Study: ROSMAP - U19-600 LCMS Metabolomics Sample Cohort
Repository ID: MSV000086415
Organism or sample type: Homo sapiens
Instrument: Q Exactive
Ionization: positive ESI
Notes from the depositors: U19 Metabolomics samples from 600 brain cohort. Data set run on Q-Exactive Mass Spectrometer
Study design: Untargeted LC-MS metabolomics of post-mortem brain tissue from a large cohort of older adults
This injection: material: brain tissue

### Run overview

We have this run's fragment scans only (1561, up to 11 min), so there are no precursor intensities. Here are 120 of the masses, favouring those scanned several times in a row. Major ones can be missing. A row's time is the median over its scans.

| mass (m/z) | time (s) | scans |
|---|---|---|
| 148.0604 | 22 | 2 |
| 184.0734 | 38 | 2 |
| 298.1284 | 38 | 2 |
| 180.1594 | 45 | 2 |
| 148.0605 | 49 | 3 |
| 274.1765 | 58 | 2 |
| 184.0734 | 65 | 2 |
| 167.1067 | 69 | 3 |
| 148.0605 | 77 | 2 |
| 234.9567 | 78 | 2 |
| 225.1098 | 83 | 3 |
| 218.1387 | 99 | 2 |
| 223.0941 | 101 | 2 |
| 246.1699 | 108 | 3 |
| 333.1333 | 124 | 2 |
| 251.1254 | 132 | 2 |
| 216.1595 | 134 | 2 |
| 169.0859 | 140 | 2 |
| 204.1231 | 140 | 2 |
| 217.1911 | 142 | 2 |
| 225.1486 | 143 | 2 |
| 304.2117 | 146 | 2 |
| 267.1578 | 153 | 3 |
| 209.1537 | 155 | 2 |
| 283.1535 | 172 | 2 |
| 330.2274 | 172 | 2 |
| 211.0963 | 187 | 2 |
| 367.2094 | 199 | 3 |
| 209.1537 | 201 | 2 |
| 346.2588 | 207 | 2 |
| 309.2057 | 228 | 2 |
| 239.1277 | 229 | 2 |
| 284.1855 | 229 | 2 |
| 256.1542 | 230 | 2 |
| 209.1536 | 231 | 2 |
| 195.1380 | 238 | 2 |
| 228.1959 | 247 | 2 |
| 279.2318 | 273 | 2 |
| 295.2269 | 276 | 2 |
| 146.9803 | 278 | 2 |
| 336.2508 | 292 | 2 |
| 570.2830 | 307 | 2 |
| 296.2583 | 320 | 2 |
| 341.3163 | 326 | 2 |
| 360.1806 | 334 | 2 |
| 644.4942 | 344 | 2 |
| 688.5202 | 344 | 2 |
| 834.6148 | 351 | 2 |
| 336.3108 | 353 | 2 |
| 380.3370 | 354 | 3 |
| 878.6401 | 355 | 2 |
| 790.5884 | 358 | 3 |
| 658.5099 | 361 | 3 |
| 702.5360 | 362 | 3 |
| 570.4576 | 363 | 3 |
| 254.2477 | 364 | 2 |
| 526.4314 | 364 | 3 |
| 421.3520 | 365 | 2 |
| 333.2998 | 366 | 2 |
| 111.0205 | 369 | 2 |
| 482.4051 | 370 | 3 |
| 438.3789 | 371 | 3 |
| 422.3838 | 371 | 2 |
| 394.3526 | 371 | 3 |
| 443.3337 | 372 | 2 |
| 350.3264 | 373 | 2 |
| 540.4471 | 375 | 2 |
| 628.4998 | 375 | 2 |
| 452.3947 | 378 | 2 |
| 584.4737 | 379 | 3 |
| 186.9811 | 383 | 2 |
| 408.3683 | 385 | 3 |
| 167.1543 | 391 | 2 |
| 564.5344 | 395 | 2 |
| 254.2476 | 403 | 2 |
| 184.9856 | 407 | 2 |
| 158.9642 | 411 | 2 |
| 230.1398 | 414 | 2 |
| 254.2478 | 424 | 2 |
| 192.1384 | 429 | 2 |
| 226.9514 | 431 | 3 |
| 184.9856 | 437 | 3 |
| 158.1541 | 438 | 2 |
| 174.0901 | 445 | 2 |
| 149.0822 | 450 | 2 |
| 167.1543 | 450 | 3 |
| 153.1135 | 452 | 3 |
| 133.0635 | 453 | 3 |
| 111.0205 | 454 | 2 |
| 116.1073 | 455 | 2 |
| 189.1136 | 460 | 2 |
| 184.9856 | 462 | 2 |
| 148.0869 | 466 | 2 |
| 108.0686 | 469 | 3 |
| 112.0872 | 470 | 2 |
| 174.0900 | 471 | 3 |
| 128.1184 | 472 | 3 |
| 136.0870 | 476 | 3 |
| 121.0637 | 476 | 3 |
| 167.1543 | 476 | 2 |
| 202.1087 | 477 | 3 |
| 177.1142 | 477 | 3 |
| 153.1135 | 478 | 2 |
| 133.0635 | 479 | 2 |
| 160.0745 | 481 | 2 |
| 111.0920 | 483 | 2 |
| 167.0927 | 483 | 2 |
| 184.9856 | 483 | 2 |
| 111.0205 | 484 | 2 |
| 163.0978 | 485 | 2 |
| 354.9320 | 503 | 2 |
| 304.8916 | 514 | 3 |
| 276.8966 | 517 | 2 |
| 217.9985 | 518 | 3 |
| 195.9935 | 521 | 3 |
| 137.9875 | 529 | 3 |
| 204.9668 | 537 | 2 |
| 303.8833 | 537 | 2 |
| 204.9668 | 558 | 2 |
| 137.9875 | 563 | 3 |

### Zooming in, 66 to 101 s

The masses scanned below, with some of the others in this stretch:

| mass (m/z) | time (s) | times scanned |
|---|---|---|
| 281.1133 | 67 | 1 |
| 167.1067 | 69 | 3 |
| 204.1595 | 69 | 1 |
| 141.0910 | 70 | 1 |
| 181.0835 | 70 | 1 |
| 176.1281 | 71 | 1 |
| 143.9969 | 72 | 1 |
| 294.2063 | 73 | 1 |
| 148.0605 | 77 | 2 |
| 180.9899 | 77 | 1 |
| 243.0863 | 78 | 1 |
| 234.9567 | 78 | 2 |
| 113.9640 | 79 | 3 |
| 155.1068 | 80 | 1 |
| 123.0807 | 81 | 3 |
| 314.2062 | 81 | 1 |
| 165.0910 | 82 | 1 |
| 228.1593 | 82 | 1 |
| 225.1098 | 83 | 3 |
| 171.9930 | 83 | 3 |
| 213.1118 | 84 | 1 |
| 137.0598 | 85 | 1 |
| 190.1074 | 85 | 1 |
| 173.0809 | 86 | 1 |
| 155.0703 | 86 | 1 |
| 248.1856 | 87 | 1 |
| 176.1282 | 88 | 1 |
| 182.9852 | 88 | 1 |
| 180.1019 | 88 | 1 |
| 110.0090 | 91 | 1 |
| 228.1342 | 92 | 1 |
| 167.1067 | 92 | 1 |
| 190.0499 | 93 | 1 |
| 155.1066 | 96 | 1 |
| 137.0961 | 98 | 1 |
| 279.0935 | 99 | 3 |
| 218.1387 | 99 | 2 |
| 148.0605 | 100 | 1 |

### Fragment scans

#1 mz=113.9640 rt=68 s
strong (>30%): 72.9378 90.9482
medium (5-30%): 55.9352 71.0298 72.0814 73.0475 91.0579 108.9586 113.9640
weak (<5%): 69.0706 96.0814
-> Probably not a sample metabolite as such: iron adduct ion, FeC2H4NO+. Confidence 0.97.

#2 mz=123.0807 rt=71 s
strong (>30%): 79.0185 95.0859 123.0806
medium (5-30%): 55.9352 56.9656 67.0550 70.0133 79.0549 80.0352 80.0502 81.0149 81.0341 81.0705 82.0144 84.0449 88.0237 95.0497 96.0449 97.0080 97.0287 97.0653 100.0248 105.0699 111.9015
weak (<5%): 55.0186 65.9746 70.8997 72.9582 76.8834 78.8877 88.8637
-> Ion C8H11O+, likely [M+H]+ of C8H10O; structure open.

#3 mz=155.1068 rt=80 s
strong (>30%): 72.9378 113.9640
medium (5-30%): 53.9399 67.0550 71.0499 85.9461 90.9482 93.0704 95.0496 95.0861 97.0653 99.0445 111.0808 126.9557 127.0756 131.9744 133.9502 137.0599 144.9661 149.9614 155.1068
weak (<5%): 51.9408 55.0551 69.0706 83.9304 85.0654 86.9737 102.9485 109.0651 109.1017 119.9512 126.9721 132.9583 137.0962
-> Ion C9H15O2+, likely [M+H]+ of C9H14O2; structure open. Much of the strong signal is not assigned to this ion.

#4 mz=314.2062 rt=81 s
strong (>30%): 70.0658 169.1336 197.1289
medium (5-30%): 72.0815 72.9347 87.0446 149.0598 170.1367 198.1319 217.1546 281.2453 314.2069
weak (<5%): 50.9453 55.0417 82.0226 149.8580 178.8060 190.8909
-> Likely Pro-Val-Val, CC(C)C(NC(=O)C(NC(=O)C1CCCN1)C(C)C)C(=O)O or a close isomer (C15H27N3O4, [M+H]+). Confidence 0.75. Likely class: Polypeptides.
Peak formulas, by exact mass:
  314.2069 = C15H28N3O4+ precursor
  217.1546 = C10H21N2O3+ (loss of C5H7NO)
  197.1289 = C10H17N2O2+ (loss of C5H11NO2)
  169.1336 = C9H17N2O+ (loss of C6H11NO3)
  149.0598 = C9H9O2+
  87.0446 = C4H7O2+
  72.0815 = C4H10N+
  70.0658 = C4H8N+

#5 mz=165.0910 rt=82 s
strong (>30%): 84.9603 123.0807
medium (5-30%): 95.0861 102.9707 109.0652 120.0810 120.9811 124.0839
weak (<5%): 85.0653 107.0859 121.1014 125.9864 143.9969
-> Ion formula C10H13O2+; adduct and structure open. Much of the strong signal is not assigned to this ion.

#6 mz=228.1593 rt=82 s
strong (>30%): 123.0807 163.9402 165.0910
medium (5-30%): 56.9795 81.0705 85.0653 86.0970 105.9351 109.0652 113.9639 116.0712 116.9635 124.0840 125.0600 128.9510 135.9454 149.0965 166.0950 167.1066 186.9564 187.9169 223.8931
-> Ion C12H22NO3+, likely [M+NH4]+ of C12H18O3; structure open. Confidence 0.72.
Peak formulas, by exact mass:
  167.1066 = C10H15O2+ (loss of C2H7NO)
  165.0910 = C10H13O2+
  149.0965 = C10H13O+
  125.0600 = C7H9O2+ (loss of C5H13NO)
  123.0807 = C8H11O+ (loss of C4H11NO2)
  109.0652 = C7H9O+ (loss of C5H13NO2)
  85.0653 = C5H9O+ (loss of C7H13NO2)
  81.0705 = C6H9+ (loss of C6H13NO3)

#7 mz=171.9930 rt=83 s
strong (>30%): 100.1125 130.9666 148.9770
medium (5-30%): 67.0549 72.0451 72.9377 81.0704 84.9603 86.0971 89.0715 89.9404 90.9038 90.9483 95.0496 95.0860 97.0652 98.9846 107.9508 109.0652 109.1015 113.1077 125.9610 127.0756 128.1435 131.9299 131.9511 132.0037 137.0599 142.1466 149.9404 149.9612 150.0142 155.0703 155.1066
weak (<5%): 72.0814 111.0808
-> Likely inorganic or metal-containing ion. Confidence 0.80.

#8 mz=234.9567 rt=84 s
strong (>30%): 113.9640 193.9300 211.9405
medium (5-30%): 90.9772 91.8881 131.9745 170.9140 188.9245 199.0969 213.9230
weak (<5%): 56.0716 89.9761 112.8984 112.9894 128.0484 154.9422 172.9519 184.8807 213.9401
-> Likely inorganic or metal-containing ion. Confidence 0.80.

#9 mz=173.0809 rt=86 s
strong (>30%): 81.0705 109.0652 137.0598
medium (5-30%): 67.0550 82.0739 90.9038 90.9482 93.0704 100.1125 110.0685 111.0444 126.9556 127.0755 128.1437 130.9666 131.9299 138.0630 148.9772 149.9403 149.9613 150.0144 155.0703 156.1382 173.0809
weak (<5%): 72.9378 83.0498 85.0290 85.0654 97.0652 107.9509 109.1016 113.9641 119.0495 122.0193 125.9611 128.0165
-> Ion C8H13O4+, likely [M+H]+ of C8H12O4; structure open. Confidence 0.81.
Peak formulas, by exact mass:
  173.0809 = C8H13O4+ precursor
  155.0703 = C8H11O3+ (loss of H2O)
  137.0598 = C8H9O2+ (loss of 2 H2O)
  127.0755 = C7H11O2+ (loss of CH2O2)
  111.0444 = C6H7O2+ (loss of C2H6O2)
  109.0652 = C7H9O+ (loss of CH2O2 + H2O)
  93.0704 = C7H9+ (loss of CH4O4)
  85.0654 = C5H9O+ (loss of C3H4O3)
  85.0290 = C4H5O2+ (loss of C4H8O2)
  83.0498 = C5H7O+ (loss of C3H6O3)
  81.0705 = C6H9+ (loss of C2H4O4)
  67.0550 = C5H7+ (loss of C3H6O4)

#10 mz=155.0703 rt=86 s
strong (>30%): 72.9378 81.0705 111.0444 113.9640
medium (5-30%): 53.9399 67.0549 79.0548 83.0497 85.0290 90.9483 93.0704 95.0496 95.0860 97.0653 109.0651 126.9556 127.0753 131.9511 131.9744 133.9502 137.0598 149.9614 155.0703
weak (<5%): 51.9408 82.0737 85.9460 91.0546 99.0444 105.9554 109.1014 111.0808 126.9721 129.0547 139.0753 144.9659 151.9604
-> Comes out with scan 9, and the two masses fit one molecule, C8H12O4, as [M+H]+ there and [M+H-H2O]+ here. The ion is then C8H11O3+.

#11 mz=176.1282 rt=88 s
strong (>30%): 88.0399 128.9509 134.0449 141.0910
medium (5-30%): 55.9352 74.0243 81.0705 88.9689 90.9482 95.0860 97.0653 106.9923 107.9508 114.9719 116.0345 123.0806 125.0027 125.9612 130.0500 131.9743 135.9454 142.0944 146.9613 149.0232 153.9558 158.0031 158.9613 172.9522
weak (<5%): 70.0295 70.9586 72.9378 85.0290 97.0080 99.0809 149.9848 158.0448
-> Ion formula C8H18NO3+; adduct and structure open. Much of the strong signal is not assigned to this ion.

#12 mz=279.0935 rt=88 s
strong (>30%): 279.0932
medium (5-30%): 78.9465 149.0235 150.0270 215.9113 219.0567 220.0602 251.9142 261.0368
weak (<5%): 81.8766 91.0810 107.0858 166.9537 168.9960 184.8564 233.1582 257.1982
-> Ion formula C18H16OP+; adduct and structure open. A better scan would help confirm this.

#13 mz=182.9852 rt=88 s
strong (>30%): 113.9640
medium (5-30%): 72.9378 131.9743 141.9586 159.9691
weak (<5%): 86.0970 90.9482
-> Likely inorganic or metal-containing ion. Confidence 0.80.

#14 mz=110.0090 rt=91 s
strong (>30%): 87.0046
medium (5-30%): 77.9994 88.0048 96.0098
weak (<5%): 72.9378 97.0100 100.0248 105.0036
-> Probably not a sample metabolite as such: magnesium adduct ion, MgC3H4NO2+. Confidence 0.94.

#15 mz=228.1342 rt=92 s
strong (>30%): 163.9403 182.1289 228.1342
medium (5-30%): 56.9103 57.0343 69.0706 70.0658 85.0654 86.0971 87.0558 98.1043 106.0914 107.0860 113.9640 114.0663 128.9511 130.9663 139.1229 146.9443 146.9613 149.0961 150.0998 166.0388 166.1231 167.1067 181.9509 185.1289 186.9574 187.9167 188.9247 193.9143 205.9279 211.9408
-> Ion C10H18N3O3+, likely [M+H]+ of C10H17N3O3; structure open. Confidence 0.83. Likely class: Carboxylic acids and derivatives. A better scan would help confirm this.
Peak formulas, by exact mass:
  228.1342 = C10H18N3O3+ precursor
  185.1289 = C9H17N2O2+ (loss of HNCO)
  182.1289 = C9H16N3O+ (loss of CH2O2)
  139.1229 = C8H15N2+ (loss of C2H3NO3)
  114.0663 = C4H8N3O+ (loss of C6H10O2)
  107.0860 = C8H11+ (loss of C2H7N3O3)
  87.0558 = C3H7N2O+ (loss of C7H11NO2)
  86.0971 = C5H12N+ (loss of C5H6N2O3)
  85.0654 = C5H9O+ (loss of C5H9N3O2)
  70.0658 = C4H8N+ (loss of C6H10N2O3)
  69.0706 = C5H9+ (loss of C5H9N3O3)
  57.0343 = C3H5O+ (loss of C7H13N3O2)

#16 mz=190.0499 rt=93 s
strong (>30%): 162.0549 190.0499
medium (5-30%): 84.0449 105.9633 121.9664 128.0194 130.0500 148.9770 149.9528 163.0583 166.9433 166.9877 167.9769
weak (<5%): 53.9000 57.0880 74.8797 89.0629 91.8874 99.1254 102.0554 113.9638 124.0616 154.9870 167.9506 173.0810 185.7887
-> [M+H]+ of C10H7NO3, probably Kynurenic acid, O=C(O)c1cc(=O)c2ccccc2[nH]1. Confidence 0.79. Likely class: Quinolines and derivatives.
Peak formulas, by exact mass:
  190.0499 = C10H8NO3+ precursor
  162.0549 = C9H8NO2+ (loss of CO)
Chance of each structure for C10H7NO3 [M+H]+:
  79% Kynurenic acid, O=C(O)c1cc(=O)c2ccccc2[nH]1
  21% something else

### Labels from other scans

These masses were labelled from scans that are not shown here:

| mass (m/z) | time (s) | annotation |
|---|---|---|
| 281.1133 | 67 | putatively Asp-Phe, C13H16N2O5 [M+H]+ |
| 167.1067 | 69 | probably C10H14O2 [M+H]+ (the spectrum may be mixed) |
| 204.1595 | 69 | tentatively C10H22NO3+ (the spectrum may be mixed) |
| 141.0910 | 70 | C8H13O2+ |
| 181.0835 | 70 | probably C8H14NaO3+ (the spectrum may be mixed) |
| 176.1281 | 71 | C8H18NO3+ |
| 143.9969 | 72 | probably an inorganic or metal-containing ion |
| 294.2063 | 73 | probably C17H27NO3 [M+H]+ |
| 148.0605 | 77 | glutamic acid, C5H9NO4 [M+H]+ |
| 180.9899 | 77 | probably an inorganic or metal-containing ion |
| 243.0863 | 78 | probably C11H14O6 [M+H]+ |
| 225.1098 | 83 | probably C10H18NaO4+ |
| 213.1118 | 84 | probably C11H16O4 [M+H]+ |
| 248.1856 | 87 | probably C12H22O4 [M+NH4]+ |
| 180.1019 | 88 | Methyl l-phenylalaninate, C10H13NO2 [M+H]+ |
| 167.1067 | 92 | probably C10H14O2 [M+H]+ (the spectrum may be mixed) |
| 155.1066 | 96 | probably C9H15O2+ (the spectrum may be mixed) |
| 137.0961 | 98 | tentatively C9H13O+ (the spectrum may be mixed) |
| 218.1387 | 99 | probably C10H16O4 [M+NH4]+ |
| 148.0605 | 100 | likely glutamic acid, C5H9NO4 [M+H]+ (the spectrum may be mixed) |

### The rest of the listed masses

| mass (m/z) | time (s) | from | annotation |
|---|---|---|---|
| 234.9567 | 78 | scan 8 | probably an inorganic or metal-containing ion |
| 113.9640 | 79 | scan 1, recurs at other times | probably an iron adduct ion (perhaps background, or a peak's tail) |
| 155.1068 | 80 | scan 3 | probably C9H14O2 [M+H]+ (the spectrum may be mixed) |
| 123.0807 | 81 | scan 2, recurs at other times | probably C8H10O [M+H]+ (perhaps background, or a peak's tail) |
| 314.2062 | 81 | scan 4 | likely Pro-Val-Val or an isomer, C15H27N3O4 [M+H]+ |
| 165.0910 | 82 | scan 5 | probably C10H13O2+ (the spectrum may be mixed) |
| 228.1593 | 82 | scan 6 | probably C12H18O3 [M+NH4]+ |
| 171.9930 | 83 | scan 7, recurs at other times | probably an inorganic or metal-containing ion (perhaps background, or a peak's tail) |
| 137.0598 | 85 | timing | probably [M+H-2H2O]+ of the molecule that gives 173.0809 (C8H12O4) |
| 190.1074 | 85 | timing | probably [M+NH4]+ of the molecule that gives 173.0809 (C8H12O4) |
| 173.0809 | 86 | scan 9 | probably C8H12O4 [M+H]+ |
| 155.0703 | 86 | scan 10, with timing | probably [M+H-H2O]+ of the molecule that gives 173.0809 (C8H12O4) |
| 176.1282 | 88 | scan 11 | probably C8H18NO3+ (the spectrum may be mixed) |
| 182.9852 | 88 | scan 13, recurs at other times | probably an inorganic or metal-containing ion (perhaps background, or a peak's tail) |
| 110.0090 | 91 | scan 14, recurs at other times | probably a magnesium adduct ion (perhaps background, or a peak's tail) |
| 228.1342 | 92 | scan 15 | probably C10H17N3O3 [M+H]+ |
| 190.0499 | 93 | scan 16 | likely Kynurenic acid, C10H7NO3 [M+H]+ |
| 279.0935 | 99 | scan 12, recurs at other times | probably C18H16OP+ (perhaps background, or a peak's tail) |

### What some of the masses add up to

- At 86 s, 4 masses probably come from one molecule, C8H12O4: 173.0809 [M+H]+, 190.1074 [M+NH4]+, 155.0703 [M+H-H2O]+ and 137.0598 [M+H-2H2O]+.